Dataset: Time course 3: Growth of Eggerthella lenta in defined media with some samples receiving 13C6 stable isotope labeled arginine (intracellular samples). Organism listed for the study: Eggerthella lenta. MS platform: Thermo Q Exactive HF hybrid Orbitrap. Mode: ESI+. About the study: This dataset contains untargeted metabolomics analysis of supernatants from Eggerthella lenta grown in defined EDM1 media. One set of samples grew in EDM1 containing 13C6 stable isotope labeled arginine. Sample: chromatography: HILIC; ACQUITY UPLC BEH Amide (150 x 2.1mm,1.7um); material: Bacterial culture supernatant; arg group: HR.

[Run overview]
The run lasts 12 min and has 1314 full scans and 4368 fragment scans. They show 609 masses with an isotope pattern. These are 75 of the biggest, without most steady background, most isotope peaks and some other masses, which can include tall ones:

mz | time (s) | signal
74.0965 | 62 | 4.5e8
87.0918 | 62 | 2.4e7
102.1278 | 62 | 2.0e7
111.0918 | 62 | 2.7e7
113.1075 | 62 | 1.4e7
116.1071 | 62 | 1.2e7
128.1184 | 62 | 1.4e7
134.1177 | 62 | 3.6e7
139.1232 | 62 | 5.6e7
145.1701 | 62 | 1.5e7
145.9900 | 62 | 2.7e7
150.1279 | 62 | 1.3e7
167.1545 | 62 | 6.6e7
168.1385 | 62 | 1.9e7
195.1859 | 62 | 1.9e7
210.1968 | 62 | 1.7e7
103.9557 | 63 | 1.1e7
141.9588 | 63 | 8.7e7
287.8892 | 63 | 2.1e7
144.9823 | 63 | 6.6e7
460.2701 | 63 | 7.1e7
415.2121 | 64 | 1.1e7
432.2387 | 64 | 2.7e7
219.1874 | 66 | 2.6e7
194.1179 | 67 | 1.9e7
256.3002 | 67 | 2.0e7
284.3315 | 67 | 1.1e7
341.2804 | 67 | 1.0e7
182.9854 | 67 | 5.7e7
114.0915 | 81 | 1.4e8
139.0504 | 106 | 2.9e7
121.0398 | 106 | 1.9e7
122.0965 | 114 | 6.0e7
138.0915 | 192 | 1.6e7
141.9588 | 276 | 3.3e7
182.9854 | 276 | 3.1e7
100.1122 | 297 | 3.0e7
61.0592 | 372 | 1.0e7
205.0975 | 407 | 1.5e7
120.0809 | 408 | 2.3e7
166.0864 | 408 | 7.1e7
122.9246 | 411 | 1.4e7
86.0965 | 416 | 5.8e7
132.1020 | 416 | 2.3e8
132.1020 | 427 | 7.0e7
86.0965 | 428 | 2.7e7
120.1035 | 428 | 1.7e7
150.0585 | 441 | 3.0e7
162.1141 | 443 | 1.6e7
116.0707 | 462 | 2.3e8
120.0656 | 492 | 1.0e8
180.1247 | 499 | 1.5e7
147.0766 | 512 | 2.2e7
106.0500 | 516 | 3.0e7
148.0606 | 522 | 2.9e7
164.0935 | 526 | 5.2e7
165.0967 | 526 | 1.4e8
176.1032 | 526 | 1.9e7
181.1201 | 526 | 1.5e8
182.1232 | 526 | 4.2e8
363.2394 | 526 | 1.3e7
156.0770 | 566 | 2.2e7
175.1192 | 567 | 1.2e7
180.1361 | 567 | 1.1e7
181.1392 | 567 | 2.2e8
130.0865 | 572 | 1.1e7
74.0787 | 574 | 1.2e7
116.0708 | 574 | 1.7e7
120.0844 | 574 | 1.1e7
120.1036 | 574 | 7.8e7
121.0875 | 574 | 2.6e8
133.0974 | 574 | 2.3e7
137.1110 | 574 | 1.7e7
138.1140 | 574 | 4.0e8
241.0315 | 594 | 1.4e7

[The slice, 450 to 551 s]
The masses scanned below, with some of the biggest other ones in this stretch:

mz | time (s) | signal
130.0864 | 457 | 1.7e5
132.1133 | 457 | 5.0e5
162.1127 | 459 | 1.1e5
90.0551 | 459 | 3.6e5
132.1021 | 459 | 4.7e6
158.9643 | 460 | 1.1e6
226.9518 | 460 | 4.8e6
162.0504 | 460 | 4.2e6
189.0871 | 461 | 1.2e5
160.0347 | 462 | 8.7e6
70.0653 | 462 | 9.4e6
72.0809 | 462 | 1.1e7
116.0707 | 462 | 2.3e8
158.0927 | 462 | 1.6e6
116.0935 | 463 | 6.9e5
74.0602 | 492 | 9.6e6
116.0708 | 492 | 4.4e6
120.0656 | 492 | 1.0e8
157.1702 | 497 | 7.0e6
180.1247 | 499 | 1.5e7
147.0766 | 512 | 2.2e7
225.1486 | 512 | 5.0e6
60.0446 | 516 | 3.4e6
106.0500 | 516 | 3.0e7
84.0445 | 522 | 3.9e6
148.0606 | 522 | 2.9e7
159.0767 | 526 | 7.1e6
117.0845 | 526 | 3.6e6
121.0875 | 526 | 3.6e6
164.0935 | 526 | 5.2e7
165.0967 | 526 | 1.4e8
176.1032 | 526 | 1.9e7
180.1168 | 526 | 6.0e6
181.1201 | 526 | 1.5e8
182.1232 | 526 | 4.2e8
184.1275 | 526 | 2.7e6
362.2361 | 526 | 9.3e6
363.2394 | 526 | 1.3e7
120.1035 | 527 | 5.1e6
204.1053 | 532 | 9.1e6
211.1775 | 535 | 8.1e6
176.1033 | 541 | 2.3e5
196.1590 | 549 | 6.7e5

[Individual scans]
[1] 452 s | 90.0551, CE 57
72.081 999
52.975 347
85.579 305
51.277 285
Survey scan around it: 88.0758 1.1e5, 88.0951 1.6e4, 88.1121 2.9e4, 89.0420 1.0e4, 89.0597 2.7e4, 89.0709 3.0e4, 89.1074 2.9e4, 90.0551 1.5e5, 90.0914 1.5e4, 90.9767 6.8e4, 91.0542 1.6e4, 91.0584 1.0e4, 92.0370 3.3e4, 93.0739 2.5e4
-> Composition C3H8NO2+; not identified further. This scan alone may not settle the call. Some main peaks are unassigned, so the spectrum may be mixed.

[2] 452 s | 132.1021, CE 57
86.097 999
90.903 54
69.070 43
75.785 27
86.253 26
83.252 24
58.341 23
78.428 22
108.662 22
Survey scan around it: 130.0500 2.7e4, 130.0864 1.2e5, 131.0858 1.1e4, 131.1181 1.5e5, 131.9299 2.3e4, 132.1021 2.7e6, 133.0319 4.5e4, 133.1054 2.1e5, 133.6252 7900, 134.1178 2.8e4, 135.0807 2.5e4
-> C6H14NO2+; most likely C6H13NO2 as [M+H]+. No structure assigned. Confidence 0.81.
Chance of each structure for C6H13NO2 [M+H]+: Leucine, CC(C)CC(N)C(=O)O (34%); Isoleucine, CCC(C)C(N)C(=O)O (7%); Norleucine, CCCCC(N)C(=O)O (3%); none of these (56%)
Assigned peaks: 69.070 = C5H9+ loss of CH5NO2; 86.097 = C5H12N+ loss of CH2O2

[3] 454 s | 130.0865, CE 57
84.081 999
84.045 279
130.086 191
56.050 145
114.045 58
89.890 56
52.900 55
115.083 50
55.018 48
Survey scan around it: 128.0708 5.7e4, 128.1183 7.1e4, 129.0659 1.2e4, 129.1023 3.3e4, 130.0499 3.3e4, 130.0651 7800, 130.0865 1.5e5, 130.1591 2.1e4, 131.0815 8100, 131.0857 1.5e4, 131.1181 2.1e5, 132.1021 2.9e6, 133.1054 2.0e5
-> [M+H]+ of C6H11NO2; best candidate, uncertain: Pipecolic acid, O=C(O)C1CCCCN1. Confidence 0.68.
Chance of each structure for C6H11NO2 [M+H]+: Pipecolic acid, O=C(O)C1CCCCN1 (68%); none of these (32%)
Assigned peaks: 55.018 = C3H3O+ loss of C3H9NO; 56.050 = C3H6N+ loss of C3H6O2; 84.045 = C4H6NO+ loss of C2H6O; 84.081 = C5H10N+ loss of CH2O2; 130.086 = C6H12NO2+ precursor

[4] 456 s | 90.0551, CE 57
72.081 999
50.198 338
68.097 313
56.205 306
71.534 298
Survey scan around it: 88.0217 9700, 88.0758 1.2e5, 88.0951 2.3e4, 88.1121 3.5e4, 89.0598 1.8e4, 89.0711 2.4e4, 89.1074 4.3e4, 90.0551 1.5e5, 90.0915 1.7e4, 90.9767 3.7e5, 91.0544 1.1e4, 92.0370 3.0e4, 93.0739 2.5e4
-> Composition C3H8NO2+; not identified further. This scan alone may not settle the call. Some main peaks are unassigned, so the spectrum may be mixed.

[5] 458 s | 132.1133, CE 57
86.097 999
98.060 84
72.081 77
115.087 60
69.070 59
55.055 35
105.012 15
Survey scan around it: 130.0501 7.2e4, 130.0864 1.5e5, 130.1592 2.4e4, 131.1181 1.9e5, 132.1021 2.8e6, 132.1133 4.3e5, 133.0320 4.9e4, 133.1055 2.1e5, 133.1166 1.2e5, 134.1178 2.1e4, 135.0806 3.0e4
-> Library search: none. No formula scored well. Low-mass fragments fit 115.087 C5H11N2O+, 86.097 C5H12N+, 72.081 C4H10N+. Commonly read as 86.097 (leucine or isoleucine immonium), though other structures fit. The spectrum may be mixed.

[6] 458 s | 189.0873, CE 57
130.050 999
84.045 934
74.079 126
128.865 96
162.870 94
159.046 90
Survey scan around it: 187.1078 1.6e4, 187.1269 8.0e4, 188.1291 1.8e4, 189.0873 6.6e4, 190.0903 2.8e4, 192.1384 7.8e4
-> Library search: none. No formula scored well. Low-mass fragments fit 130.050 C5H8NO3+, 84.045 C4H6NO+. Commonly read as 84.045 (glutamate or glutamine fragment), though other structures fit.

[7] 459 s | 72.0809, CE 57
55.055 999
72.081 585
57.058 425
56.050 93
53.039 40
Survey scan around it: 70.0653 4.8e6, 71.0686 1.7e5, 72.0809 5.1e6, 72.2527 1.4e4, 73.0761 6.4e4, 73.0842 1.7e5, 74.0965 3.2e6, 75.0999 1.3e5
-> C4H10N+; most likely C4H9N as [M+H]+. No structure assigned. Confidence 0.92.
Chance of each structure: Pyrrolidine, C1CCNC1 as [M+H]+ (25%); 1-amino-2-methylpropan-2-ol, CC(C)(O)CN as [M+H-H2O]+ (5%); none of these (70%)
Assigned peaks: 55.055 = C4H7+ loss of NH3; 56.050 = C3H6N+ loss of CH4; 72.081 = C4H10N+ precursor

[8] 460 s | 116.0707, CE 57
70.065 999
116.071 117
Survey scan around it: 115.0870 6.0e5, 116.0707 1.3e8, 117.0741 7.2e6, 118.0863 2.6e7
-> [M+H]+ of C5H9NO2, probably Proline, O=C(O)C1CCCN1. Confidence 0.86. Class: Carboxylic acids and derivatives. This scan alone may not settle the call.
Chance of each structure for C5H9NO2 [M+H]+: Proline, O=C(O)C1CCCN1 (86%); none of these (14%)
Assigned peaks: 70.065 = C4H8N+ pyrrolinium (proline/pyrrolidine immonium); 116.071 = C5H10NO2+ precursor

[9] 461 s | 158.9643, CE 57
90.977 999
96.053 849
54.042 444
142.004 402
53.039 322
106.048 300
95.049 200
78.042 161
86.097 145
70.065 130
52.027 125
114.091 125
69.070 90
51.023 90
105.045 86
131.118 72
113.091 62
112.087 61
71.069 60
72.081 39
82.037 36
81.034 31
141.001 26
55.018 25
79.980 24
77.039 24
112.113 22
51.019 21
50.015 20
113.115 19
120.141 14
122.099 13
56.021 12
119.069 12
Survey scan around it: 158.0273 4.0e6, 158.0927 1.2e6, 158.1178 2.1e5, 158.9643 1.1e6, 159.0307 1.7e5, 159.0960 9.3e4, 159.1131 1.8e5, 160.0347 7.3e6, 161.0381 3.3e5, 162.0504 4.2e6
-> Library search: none. No formula scored well.

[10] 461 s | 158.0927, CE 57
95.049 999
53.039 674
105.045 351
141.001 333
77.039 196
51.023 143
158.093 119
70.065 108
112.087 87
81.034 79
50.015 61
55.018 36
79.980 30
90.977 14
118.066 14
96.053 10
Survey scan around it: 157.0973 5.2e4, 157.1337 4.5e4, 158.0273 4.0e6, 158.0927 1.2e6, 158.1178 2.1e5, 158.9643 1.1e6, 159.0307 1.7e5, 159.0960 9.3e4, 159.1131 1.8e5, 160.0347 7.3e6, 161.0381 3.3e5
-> C6H12N3O2+; most likely C6H11N3O2 as [M+H]+. No structure assigned. The spectrum may be mixed.

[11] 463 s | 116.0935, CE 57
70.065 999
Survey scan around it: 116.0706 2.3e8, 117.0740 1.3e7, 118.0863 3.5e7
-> Likely multiply charged ion. This ion alone may not settle the call. Confidence 0.90. The spectrum may be mixed.

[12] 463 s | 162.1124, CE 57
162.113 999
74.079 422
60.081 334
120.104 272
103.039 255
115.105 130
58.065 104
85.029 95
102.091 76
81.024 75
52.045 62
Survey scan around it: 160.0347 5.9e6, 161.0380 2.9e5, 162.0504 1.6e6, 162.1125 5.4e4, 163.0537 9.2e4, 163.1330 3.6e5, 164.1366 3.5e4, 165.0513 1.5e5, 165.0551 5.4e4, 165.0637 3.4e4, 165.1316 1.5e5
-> Tentative composition C7H16NO3+. The spectrum may be mixed.

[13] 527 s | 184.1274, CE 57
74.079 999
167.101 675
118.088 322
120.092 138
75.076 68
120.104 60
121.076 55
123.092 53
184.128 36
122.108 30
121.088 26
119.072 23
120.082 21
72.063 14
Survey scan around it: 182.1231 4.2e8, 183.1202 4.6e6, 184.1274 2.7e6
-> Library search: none. No formula scored well. Mass differences fit NH3 to 167.101.

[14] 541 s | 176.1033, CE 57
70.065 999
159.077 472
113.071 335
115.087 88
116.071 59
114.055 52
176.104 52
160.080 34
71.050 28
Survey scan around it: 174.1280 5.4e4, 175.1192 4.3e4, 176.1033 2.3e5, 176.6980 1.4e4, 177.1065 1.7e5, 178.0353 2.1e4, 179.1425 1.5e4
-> C6H13N3O3, seen as [M+H]+. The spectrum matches Citrulline, NC(=O)NCCCC(N)C(=O)O (MSI level 2).
Assigned peaks: 70.065 = C4H8N+; 113.071 = C5H9N2O+ loss of CH5NO2; 114.055 = C5H8NO2+ loss of CH6N2O; 115.087 = C5H11N2O+ loss of CH3NO2; 116.071 = C5H10NO2+ loss of CH4N2O; 159.077 = C6H11N2O3+ loss of NH3; 176.104 = C6H14N3O3+ precursor

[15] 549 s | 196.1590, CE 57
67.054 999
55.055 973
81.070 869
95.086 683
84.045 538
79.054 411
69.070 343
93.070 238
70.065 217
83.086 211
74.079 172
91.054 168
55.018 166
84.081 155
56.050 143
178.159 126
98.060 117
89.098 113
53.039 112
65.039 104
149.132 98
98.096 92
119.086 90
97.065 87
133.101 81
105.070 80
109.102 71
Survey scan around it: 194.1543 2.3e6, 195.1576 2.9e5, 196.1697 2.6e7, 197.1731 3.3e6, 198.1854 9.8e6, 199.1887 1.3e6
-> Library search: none. No formula scored well. The spectrum may be mixed.

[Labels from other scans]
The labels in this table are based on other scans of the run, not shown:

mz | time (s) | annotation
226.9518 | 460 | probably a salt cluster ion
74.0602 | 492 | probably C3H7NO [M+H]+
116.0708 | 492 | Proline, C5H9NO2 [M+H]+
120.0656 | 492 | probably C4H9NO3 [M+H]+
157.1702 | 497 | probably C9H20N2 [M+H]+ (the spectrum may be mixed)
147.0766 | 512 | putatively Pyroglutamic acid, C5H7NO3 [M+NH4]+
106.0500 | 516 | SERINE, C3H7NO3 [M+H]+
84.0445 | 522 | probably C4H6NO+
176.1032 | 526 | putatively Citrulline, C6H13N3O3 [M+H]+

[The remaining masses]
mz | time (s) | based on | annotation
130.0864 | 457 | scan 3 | tentatively Pipecolic acid, C6H11NO2 [M+H]+
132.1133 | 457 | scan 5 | not assigned
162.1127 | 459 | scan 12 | tentatively C7H16NO3+ (the spectrum may be mixed)
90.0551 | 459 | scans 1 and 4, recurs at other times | probably C3H8NO2+ (the spectrum may be mixed) (perhaps background, or a peak's tail)
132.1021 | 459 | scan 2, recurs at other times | probably C6H13NO2 [M+H]+ (perhaps background, or a peak's tail)
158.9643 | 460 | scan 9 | not assigned
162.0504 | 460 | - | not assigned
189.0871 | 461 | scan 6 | not assigned
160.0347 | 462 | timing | probably [M+2Na-H]+ of the molecule that gives 116.0707 (likely Proline)
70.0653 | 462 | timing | probably an in-source fragment of the molecule that gives 116.0707 (likely Proline)
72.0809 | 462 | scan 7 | probably C4H9N [M+H]+
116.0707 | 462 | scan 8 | likely Proline, C5H9NO2 [M+H]+
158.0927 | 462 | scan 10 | probably C6H11N3O2 [M+H]+ (the spectrum may be mixed)
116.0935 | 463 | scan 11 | probably a multiply charged ion
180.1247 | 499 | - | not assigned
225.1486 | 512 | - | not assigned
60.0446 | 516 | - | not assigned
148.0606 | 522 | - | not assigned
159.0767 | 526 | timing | probably [M+H-NH3]+ of the molecule that gives 176.1032 (putatively Citrulline)
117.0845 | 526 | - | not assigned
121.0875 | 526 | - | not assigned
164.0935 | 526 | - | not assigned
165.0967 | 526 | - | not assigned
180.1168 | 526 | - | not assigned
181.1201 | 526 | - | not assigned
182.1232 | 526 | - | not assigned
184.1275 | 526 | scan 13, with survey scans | probably an isotope peak of 182.1232
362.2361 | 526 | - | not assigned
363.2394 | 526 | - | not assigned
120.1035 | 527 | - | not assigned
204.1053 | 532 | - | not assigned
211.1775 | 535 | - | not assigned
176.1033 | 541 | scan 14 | putatively Citrulline, C6H13N3O3 [M+H]+
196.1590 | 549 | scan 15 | not assigned

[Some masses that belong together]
- At 462 s, 3 masses probably come from one molecule, likely Proline (C5H9NO2): 116.0707 [M+H]+, 160.0347 [M+2Na-H]+ and 70.0653 fragment.
- At 526 s, 2 masses probably come from one molecule, putatively Citrulline (C6H13N3O3): 176.1032 [M+H]+ and 159.0767 [M+H-NH3]+.